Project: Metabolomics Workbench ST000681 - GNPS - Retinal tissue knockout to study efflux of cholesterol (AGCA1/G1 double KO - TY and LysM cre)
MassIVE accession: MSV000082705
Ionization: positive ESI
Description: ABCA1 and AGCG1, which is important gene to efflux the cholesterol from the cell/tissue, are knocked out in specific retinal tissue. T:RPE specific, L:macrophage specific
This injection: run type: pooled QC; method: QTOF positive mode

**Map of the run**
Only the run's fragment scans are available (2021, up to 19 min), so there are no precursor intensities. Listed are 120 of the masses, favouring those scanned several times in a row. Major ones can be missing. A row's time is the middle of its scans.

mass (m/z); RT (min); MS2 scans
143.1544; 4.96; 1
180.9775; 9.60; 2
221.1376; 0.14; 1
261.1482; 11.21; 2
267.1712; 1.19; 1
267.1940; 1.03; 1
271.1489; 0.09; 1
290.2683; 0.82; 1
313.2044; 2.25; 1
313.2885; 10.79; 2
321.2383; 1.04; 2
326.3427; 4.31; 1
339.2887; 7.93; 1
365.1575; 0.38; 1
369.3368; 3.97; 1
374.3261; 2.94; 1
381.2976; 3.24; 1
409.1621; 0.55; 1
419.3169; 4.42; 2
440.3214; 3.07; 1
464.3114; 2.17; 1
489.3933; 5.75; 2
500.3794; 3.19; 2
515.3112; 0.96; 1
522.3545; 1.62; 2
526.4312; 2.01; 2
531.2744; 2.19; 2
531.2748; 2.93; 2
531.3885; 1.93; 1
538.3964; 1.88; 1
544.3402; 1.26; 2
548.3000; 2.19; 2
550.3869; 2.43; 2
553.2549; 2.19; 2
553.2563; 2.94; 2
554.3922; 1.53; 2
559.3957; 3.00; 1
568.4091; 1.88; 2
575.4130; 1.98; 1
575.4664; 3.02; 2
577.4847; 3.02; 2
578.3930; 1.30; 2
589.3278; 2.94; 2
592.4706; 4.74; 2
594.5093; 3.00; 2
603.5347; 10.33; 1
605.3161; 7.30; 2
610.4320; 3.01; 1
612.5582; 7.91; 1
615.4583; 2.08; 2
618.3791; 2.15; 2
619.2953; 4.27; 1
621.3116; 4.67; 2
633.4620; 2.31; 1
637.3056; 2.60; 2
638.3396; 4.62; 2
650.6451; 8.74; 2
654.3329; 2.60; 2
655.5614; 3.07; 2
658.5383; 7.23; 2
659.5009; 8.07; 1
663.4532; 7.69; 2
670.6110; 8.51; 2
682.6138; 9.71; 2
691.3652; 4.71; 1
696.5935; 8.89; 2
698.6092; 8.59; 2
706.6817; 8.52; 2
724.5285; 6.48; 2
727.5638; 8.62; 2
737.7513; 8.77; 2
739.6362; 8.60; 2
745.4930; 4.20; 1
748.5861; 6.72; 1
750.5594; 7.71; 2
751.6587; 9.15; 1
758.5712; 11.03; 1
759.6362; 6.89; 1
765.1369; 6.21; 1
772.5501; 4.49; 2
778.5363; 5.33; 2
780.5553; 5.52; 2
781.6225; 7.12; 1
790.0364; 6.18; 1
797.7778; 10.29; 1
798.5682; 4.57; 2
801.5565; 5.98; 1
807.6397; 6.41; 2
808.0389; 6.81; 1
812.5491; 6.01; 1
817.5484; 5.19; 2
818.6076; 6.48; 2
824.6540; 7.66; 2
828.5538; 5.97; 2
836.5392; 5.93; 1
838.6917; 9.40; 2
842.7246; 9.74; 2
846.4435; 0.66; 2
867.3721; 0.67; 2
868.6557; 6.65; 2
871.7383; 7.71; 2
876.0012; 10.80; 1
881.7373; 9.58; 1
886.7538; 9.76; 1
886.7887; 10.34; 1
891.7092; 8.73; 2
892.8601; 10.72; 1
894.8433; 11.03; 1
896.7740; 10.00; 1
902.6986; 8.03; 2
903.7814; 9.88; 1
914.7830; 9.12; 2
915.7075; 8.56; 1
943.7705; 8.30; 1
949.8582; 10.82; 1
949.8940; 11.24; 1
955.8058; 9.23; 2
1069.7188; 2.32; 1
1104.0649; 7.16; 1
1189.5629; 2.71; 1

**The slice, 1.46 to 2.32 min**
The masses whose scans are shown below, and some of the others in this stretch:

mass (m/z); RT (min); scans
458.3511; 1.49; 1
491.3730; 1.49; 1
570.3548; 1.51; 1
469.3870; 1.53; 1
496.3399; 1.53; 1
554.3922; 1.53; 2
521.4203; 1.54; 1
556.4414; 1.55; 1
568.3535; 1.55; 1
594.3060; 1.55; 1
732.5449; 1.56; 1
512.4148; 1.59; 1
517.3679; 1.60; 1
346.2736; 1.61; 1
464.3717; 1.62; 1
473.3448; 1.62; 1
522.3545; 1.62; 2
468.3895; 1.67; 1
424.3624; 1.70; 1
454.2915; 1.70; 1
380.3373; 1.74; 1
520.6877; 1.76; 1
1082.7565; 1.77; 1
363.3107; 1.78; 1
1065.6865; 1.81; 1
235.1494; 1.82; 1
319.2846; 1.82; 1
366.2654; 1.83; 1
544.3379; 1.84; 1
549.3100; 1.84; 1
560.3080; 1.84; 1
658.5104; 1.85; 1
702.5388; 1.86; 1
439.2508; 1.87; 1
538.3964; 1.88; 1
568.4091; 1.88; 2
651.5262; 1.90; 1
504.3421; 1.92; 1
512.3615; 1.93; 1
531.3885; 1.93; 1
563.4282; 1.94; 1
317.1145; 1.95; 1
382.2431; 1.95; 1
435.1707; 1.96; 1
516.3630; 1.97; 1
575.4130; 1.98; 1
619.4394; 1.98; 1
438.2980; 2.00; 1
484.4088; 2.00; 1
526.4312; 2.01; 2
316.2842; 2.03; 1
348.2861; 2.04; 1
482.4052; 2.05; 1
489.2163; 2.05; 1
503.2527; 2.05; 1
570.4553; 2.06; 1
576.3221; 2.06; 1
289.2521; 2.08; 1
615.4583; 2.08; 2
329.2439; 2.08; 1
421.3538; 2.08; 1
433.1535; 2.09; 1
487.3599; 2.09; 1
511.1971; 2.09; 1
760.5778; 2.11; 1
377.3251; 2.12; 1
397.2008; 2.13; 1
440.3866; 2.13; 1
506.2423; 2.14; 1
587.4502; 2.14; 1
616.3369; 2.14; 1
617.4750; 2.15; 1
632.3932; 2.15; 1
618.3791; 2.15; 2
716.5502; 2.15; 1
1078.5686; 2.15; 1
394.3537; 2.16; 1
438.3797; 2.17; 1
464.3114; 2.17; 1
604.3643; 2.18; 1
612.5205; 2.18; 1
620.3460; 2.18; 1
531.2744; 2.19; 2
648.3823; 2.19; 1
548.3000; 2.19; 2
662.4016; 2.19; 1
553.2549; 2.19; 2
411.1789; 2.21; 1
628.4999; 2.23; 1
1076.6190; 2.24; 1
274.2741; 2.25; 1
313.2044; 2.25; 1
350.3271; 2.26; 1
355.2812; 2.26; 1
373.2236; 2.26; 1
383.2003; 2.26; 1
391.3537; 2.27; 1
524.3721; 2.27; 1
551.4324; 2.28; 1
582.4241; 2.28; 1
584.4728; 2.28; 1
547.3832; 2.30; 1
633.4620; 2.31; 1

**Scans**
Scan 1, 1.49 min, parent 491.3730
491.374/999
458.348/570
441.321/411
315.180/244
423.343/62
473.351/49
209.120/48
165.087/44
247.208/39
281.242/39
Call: Composition C28H52NaO5+; not identified further. This ion alone may not settle the call. Some main peaks are unassigned, so the spectrum may be mixed.

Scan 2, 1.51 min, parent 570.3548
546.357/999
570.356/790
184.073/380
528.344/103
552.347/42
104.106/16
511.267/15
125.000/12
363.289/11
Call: Composition C30H53NO7P+; not identified further.

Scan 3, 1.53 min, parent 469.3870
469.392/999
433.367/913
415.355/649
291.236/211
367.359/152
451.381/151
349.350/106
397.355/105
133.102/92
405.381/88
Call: Ion C28H53O5+, likely [M+H]+ of C28H52O5; structure open. Estimated probability 0.83.
Peak assignments:
133.102 C10H13+
367.359 C24H47O2+
415.355 C28H47O2+
433.367 C28H49O3+
451.381 C28H51O4+
469.392 precursor

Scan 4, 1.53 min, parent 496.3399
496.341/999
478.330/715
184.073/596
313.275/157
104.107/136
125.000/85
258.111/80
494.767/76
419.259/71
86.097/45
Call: Fragments are those of a lysophosphatidylcholine. Mass fits LPC 16:0, C24H50NO7P, as [M+H]+.
Peak assignments:
86.097 C5H12N+
104.107 C5H14NO+
125.000 C2H6O4P+
184.073 C5H15NO4P+
313.275 C19H37O3+
478.330 C24H49NO6P+
496.341 precursor

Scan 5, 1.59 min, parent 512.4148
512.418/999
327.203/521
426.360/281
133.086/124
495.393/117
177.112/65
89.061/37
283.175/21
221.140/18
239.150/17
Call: Composition C26H58NO8+; not identified further. Estimated probability 0.99. Likely class: Organooxygen compounds.
Peak assignments:
89.061 C4H9O2+
133.086 C6H13O3+
177.112 C8H17O4+
327.203 C14H31O8+
426.360 C25H48NO4+
512.418 precursor

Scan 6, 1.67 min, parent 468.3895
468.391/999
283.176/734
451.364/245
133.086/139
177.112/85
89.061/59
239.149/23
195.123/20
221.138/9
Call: Ion C24H54NO7+, likely [M+NH4]+ of C24H50O7; structure open. Estimated probability 0.98.
Peak assignments:
283.176 C12H27O7+
451.364 C24H51O7+
468.391 precursor
Chance of each structure for C24H50O7 [M+NH4]+:
45% Hexaethylene glycol monododecyl ether, CCCCCCCCCCCCOCCOCCOCCOCCOCCOCCO
4% CCCCCCCCCCC(C)OCCOCCOCCOCCOCCOCCO (in silico)
3% CCCCCCCC(CCCC)OCCOCCOCCOCCOCCOCCO
48% none of these

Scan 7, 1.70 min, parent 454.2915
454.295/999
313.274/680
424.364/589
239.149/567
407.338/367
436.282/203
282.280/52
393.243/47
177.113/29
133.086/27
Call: Lipid: LPE 16:0 (C21H44NO7P, [M+H]+).
Peak assignments:
133.086 C6H13O3+
177.113 C8H17O4+
282.280 C18H36NO+
313.274 C19H37O3+
436.282 C21H43NO6P+
454.295 precursor

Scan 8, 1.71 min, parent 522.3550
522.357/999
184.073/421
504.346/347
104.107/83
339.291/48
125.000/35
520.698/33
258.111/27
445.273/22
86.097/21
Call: LPC 18:1, C26H52NO7P, [M+H]+; lysophosphatidylcholine by its class-specific fragments. Double-bond position and branching are not determined.
Peak assignments:
86.097 C5H12N+
104.107 C5H14NO+
125.000 C2H6O4P+
184.073 C5H15NO4P+
339.291 C21H39O3+
445.273 C23H42O6P+
504.346 C26H51NO6P+
522.357 precursor

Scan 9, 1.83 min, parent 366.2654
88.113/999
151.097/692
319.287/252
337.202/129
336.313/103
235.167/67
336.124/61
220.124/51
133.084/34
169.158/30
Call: Formula candidates: C21H36NO4+ 0.79. If C21H36NO4+: fragments: 235.167 C15H23O2+, 151.097 C6H15O4+, 88.113 C5H14N+.

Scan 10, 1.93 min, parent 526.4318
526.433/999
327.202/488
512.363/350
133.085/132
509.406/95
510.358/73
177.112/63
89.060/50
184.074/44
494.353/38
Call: Ion C27H60NO8+, likely [M+NH4]+ of C27H56O8; structure open. Estimated probability 0.87.
Peak assignments:
327.202 C14H31O8+
509.406 C27H57O8+
526.433 precursor

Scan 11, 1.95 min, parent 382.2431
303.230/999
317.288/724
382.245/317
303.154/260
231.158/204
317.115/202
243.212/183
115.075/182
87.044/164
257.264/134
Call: By mass alone: 87.044 C4H7O2+.

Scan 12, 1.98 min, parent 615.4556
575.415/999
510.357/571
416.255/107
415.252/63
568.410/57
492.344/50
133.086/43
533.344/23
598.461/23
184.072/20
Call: Ion formula probably C36H64NaO6+. This ion alone may not settle the call. Some main peaks are unassigned, so the spectrum may be mixed.

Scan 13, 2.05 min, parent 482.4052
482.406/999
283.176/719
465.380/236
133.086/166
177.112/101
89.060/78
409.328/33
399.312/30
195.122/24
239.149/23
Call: Ion C25H56NO7+, likely [M+NH4]+ of C25H52O7; structure open. Estimated probability 0.94.
Peak assignments:
283.176 C12H27O7+
465.380 C25H53O7+
482.406 precursor
Chance of each structure for C25H52O7 [M+NH4]+:
22% CCCCCCCCCCCCCOCCOCCOCCOCCOCCOCCO
10% CCCCCCCCCCCC(C)OCCOCCOCCOCCOCCOCCO (in silico)
68% none of these

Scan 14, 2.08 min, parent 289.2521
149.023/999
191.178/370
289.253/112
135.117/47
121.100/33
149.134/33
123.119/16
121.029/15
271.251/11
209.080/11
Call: Composition C20H33O+; not identified further. This scan alone may not settle the call. Some main peaks are unassigned, so the spectrum may be mixed.

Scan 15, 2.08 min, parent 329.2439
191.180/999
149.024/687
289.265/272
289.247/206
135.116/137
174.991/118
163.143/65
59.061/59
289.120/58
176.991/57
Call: By mass alone: 163.143 C7H19N2O2+, 59.061 C2H7N2+.

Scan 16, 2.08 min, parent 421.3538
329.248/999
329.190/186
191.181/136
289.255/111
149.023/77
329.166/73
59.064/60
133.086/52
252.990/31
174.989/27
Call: Ion formula probably C23H49O6+. This scan alone may not settle the call. Some main peaks are unassigned, so the spectrum may be mixed.

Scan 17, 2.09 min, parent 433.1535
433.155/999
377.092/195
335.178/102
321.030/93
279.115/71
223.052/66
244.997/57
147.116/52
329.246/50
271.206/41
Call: Losses from the precursor: C4H8 to 377.092. By mass alone: 147.116 C11H15+.

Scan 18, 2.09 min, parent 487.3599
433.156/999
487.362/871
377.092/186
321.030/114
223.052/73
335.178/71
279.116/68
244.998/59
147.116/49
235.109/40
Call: Comes out with scan 13, and the two masses fit one molecule, C25H52O7, as [M+NH4]+ there and [M+Na]+ here. The ion is then C25H52NaO7+.

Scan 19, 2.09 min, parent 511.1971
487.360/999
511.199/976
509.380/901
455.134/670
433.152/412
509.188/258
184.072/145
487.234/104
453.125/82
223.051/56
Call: Ion formula probably C23H38NaO7P2+. This ion alone may not settle the call.

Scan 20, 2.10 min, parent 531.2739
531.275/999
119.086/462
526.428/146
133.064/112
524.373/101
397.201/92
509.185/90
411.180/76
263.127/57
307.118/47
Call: Ion formula probably C33H39O6+. This ion alone may not settle the call. Estimated probability 0.87.
Peak assignments:
119.086 C9H11+
133.064 C9H9O+
263.127 C15H19O4+
307.118 C16H19O6+
397.201 C24H29O5+
411.180 C24H27O6+
531.275 precursor

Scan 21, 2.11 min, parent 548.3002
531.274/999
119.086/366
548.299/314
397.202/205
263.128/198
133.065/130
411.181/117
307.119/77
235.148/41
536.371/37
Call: Ion C33H42NO6+, likely [M+NH4]+ of C33H38O6; structure open. Estimated probability 0.90.
Peak assignments:
119.086 C9H11+
133.065 C9H9O+
235.148 C18H19+
263.128 C15H19O4+
307.119 C16H19O6+
397.202 C24H29O5+
411.181 C24H27O6+
531.274 C33H39O6+
548.299 precursor

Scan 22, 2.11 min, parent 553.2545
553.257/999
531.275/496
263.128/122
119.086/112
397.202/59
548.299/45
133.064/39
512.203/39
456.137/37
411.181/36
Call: Elutes with scan 21, and together they fit one molecule, C33H38O6, as [M+NH4]+ there and [M+Na]+ here. That would make the ion C33H38NaO6+.

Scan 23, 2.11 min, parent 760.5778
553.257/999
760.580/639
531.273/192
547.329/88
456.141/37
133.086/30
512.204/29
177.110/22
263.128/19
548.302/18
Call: Ion formula probably C38H82NO13+. This scan alone may not settle the call. Some main peaks are unassigned, so the spectrum may be mixed.

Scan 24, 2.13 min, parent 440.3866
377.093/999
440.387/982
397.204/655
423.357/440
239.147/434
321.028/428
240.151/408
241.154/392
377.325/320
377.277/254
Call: Ion formula probably C23H52NO6+. What was isolated is the M+2 isotope of that ion.

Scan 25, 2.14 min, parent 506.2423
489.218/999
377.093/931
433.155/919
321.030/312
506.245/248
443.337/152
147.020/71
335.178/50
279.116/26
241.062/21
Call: Ion C23H42NO7P2+, likely [M+NH4]+ of C23H38O7P2; structure open. Estimated probability 0.81.
Peak assignments:
147.020 C5H8O3P+
321.030 C11H15O7P2+
335.178 C19H28O3P+
377.093 C15H23O7P2+
433.155 C19H31O7P2+
489.218 C23H39O7P2+
506.245 precursor
Chance of each structure for C23H38O7P2 [M+NH4]+:
18% CC(C)(C)c1cc(C(C)(C)C)c(OP2OCC3(CO2)COP(=O)(O)OC3)c(C(C)(C)C)c1 (in silico)
82% none of these

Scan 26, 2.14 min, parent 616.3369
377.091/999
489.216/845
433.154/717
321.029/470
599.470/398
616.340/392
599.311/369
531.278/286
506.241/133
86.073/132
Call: Formula candidates: C36H46N3O6+ 0.10.

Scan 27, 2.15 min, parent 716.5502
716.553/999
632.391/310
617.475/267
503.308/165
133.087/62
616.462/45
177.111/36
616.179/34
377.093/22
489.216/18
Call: Ion formula probably C36H78NO12+. This scan alone may not settle the call.

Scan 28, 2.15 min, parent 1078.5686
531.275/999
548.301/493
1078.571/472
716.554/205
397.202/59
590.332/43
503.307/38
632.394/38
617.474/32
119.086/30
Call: Comes out with scan 21, and the two masses fit one molecule, C33H38O6, as [M+NH4]+ there and [2M+NH4]+ here. The ion is then C66H80NO12+.

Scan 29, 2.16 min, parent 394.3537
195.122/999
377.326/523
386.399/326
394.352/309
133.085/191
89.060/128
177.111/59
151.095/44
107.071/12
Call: Ion C21H48NO5+, likely [M+NH4]+ of C21H44O5; structure open. Estimated probability 0.94.
Peak assignments:
151.095 C6H15O4+
195.122 C8H19O5+
377.326 C21H45O5+
394.352 precursor
Chance of each structure for C21H44O5 [M+NH4]+:
26% 2-[2-[2-(2-tridecoxyethoxy)ethoxy]ethoxy]ethanol, CCCCCCCCCCCCCOCCOCCOCCOCCO
3% 2-[2-[2-[2-(11-methyldodecoxy)ethoxy]ethoxy]ethoxy]ethanol, CC(C)CCCCCCCCCCOCCOCCOCCOCCO
71% none of these

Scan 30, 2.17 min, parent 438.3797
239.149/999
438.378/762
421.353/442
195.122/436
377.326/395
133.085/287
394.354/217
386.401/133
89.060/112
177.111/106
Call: Ion C23H52NO6+, likely [M+NH4]+ of C23H48O6; structure open. Estimated probability 0.89.
Peak assignments:
195.122 C8H19O5+
239.149 C10H23O6+
377.326 C21H45O5+
421.353 C23H49O6+
438.378 precursor
Chance of each structure for C23H48O6 [M+NH4]+:
16% 2-[2-[2-[2-(2-tridecoxyethoxy)ethoxy]ethoxy]ethoxy]ethanol, CCCCCCCCCCCCCOCCOCCOCCOCCOCCO
12% CCCCCCCCCCCC(C)OCCOCCOCCOCCOCCO (in silico)
72% none of these

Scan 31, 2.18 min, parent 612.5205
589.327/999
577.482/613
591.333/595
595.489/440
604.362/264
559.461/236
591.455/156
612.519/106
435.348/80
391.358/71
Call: Ion C36H70NO6+, likely [M+NH4]+ of C36H66O6; structure open. Some main peaks are unassigned, so the spectrum may be mixed.

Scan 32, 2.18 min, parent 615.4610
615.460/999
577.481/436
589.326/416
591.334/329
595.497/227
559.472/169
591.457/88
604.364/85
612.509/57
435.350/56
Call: Ion formula probably C36H64NaO6+. This ion alone may not settle the call. Some main peaks are unassigned, so the spectrum may be mixed.

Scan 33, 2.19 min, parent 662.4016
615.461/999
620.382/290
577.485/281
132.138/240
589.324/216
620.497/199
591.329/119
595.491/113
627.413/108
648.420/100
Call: By mass alone: 132.138 C7H18NO+.

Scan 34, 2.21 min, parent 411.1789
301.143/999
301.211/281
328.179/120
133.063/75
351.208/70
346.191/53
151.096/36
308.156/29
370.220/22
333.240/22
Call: Ion formula probably C22H28NaO6+. Estimated probability 0.67.

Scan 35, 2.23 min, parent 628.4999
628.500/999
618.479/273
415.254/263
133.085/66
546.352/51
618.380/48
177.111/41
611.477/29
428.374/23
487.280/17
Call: Ion C32H70NO10+, likely [M+NH4]+ of C32H66O10; structure open. Estimated probability 0.82.
Peak assignments:
133.085 C6H13O3+
177.111 C8H17O4+
415.254 C18H39O10+
611.477 C32H67O10+
Chance of each structure for C32H66O10 [M+NH4]+:
38% CCCCCCCCCCCCCCOCCOCCOCCOCCOCCOCCOCCOCCOCCO
4% CCCCCCCCCCCCC(C)OCCOCCOCCOCCOCCOCCOCCOCCOCCO (in silico)
58% none of these

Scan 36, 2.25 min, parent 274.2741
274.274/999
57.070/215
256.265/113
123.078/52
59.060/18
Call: Composition C16H36NO2+; not identified further. Estimated probability 1.00.
Peak assignments:
57.070 C4H9+
256.265 C16H34NO+
274.274 precursor

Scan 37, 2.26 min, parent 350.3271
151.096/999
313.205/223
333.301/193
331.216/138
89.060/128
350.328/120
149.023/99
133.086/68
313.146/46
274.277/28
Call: Ion C19H44NO4+, likely [M+NH4]+ of C19H40O4; structure open. Estimated probability 0.95.
Peak assignments:
151.096 C6H15O4+
333.301 C19H41O4+
350.328 precursor
Chance of each structure for C19H40O4 [M+NH4]+:
50% 2-[2-(2-tridecoxyethoxy)ethoxy]ethanol, CCCCCCCCCCCCCOCCOCCOCCO
50% none of these

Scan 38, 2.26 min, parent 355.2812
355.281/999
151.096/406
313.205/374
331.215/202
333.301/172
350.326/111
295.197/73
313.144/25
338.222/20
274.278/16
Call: Elutes with scan 37, and together they fit one molecule, C19H40O4, as [M+NH4]+ there and [M+Na]+ here. So this ion is probably C19H40NaO4+.

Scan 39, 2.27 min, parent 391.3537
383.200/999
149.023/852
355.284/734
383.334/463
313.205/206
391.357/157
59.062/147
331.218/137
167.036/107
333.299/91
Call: Composition C21H47N2O4+; not identified further. This ion alone may not settle the call. Some main peaks are unassigned, so the spectrum may be mixed.

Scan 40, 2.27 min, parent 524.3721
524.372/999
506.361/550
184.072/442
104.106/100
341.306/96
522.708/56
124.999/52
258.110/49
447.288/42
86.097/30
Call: LPC 18:0, C26H54NO7P, [M+H]+; lysophosphatidylcholine by its class-specific fragments. Branching and the place of the chain on the backbone are not determined.
Peak assignments:
86.097 C5H12N+
104.106 C5H14NO+
124.999 C2H6O4P+
184.072 C5H15NO4P+
258.110 C8H21NO6P+
341.306 C21H41O3+
447.288 C23H44O6P+
506.361 C26H53NO6P+
524.372 precursor

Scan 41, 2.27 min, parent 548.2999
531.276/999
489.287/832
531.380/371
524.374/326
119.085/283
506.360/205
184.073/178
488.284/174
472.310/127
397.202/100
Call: By mass alone: 119.085 C9H11+.

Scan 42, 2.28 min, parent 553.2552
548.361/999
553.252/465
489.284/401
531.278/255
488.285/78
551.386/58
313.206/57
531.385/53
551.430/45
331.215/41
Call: Comes out with scan 21, and the two masses fit one molecule, C33H38O6, as [M+NH4]+ there and [M+Na]+ here. The ion is then C33H38NaO6+.

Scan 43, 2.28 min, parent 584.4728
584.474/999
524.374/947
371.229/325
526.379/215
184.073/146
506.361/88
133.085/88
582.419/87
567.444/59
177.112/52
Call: Ion C30H66NO9+, likely [M+NH4]+ of C30H62O9; structure open.

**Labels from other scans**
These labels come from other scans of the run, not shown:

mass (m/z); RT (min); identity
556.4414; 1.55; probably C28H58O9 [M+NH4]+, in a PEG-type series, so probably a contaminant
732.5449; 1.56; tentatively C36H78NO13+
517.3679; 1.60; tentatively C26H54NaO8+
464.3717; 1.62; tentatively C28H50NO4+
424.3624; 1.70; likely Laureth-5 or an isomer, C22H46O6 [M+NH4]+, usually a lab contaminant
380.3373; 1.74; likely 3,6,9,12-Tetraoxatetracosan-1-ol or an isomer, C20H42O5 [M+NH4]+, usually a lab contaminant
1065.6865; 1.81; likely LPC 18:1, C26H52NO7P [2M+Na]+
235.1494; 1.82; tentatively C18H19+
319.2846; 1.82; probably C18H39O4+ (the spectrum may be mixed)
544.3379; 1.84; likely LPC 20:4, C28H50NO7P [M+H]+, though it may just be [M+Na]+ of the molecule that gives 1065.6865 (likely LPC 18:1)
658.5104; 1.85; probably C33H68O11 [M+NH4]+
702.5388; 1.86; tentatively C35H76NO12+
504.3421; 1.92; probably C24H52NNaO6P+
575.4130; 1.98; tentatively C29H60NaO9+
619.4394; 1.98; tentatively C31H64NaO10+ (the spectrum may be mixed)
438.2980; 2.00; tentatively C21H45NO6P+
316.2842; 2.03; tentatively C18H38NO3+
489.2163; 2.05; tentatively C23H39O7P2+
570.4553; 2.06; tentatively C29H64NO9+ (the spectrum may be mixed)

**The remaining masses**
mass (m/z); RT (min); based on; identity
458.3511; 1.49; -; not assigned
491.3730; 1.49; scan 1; probably C28H52NaO5+ (the spectrum may be mixed)
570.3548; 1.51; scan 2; probably C30H53NO7P+
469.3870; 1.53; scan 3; probably C28H52O5 [M+H]+
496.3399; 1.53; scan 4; LPC 16:0, C24H50NO7P [M+H]+
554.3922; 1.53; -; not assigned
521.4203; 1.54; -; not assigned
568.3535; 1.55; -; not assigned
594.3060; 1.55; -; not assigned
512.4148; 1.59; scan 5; C26H58NO8+, in a PEG-type series, so probably a contaminant
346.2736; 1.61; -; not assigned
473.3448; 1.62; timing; probably [M+Na]+ of the molecule that gives 468.3895 (C24H50O7), in a PEG-type series, so probably a contaminant
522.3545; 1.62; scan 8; LPC 18:1, C26H52NO7P [M+H]+
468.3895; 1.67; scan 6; probably C24H50O7 [M+NH4]+, in a PEG-type series, so probably a contaminant
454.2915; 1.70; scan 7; LPE 16:0, C21H44NO7P [M+H]+
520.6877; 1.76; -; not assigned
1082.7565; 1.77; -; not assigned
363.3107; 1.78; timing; probably [M+H]+ of the molecule that gives 380.3373 (likely 3,6,9,12-Tetraoxatetracosan-1-ol or an isomer), usually a lab contaminant
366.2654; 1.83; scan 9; not assigned
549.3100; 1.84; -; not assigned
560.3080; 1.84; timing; probably [M+K]+ of the molecule that gives 1065.6865 (likely LPC 18:1)
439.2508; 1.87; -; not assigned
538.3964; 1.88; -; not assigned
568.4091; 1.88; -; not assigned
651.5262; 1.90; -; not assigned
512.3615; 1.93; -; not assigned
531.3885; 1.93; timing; probably [M+Na]+ of the molecule that gives 526.4312 (C27H56O8)
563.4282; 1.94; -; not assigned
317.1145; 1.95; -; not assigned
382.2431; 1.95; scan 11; not assigned
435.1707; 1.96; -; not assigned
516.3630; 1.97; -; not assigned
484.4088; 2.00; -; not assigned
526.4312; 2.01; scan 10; probably C27H56O8 [M+NH4]+
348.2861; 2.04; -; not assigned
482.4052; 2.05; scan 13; probably C25H52O7 [M+NH4]+
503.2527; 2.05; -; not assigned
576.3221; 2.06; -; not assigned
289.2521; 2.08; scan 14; probably C20H33O+ (the spectrum may be mixed)
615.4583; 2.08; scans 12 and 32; tentatively C36H64NaO6+ (the spectrum may be mixed)
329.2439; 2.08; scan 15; not assigned
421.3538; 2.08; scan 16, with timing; probably [M+H]+ of the molecule that gives 438.3797 (C23H48O6)
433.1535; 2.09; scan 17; not assigned
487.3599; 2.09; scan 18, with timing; probably [M+Na]+ of the molecule that gives 482.4052 (C25H52O7)
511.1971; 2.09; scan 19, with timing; probably [M+Na]+ of the molecule that gives 506.2423 (C23H38O7P2)
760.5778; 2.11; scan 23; tentatively C38H82NO13+ (the spectrum may be mixed)
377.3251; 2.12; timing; probably [M+H]+ of the molecule that gives 394.3537 (C21H44O5)
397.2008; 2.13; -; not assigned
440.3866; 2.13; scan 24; perhaps an isotope peak of C23H52NO6+
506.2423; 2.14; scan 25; probably C23H38O7P2 [M+NH4]+
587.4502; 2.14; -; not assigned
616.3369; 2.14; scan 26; not assigned
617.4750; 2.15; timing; probably [M+Na]+ of the molecule that gives 612.5205 (C36H66O6)
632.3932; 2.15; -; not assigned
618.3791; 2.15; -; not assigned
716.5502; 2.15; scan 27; tentatively C36H78NO12+
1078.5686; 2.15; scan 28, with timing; probably [2M+NH4]+ of the molecule that gives 548.3000 (C33H38O6)
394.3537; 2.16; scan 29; probably C21H44O5 [M+NH4]+
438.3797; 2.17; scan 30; probably C23H48O6 [M+NH4]+
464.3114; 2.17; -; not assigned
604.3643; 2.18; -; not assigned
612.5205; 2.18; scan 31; probably C36H66O6 [M+NH4]+ (the spectrum may be mixed)
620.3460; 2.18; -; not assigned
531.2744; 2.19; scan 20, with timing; probably [M+H]+ of the molecule that gives 548.3000 (C33H38O6)
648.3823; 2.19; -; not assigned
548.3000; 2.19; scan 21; probably C33H38O6 [M+NH4]+
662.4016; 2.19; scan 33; not assigned
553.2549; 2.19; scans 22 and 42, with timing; probably [M+Na]+ of the molecule that gives 548.3000 (C33H38O6)
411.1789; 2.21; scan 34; tentatively C22H28NaO6+
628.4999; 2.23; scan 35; probably C32H66O10 [M+NH4]+, in a PEG-type series, so probably a contaminant
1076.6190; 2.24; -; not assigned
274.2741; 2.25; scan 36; C16H36NO2+
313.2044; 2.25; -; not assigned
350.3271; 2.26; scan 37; probably C19H40O4 [M+NH4]+
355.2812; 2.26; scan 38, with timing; probably [M+Na]+ of the molecule that gives 350.3271 (C19H40O4)
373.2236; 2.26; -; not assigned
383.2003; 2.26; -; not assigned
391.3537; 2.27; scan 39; probably C21H47N2O4+ (the spectrum may be mixed)
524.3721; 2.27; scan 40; LPC 18:0, C26H54NO7P [M+H]+
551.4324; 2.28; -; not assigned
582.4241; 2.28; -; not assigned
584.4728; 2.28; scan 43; probably C30H62O9 [M+NH4]+, in a PEG-type series, so probably a contaminant
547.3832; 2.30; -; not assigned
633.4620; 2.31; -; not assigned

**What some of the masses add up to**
- At 1.67 min, 2 masses probably come from one molecule, C24H50O7, in a PEG-type series, so probably a contaminant: 468.3895 [M+NH4]+ and 473.3448 [M+Na]+.
- At 1.74 min, 2 masses probably come from one molecule, likely 3,6,9,12-Tetraoxatetracosan-1-ol or an isomer (C20H42O5), usually a lab contaminant: 380.3373 [M+NH4]+ and 363.3107 [M+H]+.
- At 1.81 min, 2 masses probably come from one molecule, likely LPC 18:1 (C26H52NO7P): 1065.6865 [2M+Na]+ and 560.3080 [M+K]+.
- At 2.01 min, 2 masses probably come from one molecule, C27H56O8: 526.4312 [M+NH4]+ and 531.3885 [M+Na]+.
- At 2.05 min, 2 masses probably come from one molecule, C25H52O7: 482.4052 [M+NH4]+ and 487.3599 [M+Na]+.
- At 2.14 min, 2 masses probably come from one molecule, C23H38O7P2: 506.2423 [M+NH4]+ and 511.1971 [M+Na]+.
- At 2.16 min, 2 masses probably come from one molecule, C21H44O5: 394.3537 [M+NH4]+ and 377.3251 [M+H]+.
- At 2.17 min, 2 masses probably come from one molecule, C23H48O6: 438.3797 [M+NH4]+ and 421.3538 [M+H]+.
- At 2.18 min, 2 masses probably come from one molecule, C36H66O6: 612.5205 [M+NH4]+ and 617.4750 [M+Na]+.
- At 2.19 min, 4 masses probably come from one molecule, C33H38O6: 548.3000 [M+NH4]+, 531.2744 [M+H]+, 553.2549 [M+Na]+ and 1078.5686 [2M+NH4]+.
- At 2.26 min, 2 masses probably come from one molecule, C19H40O4: 350.3271 [M+NH4]+ and 355.2812 [M+Na]+.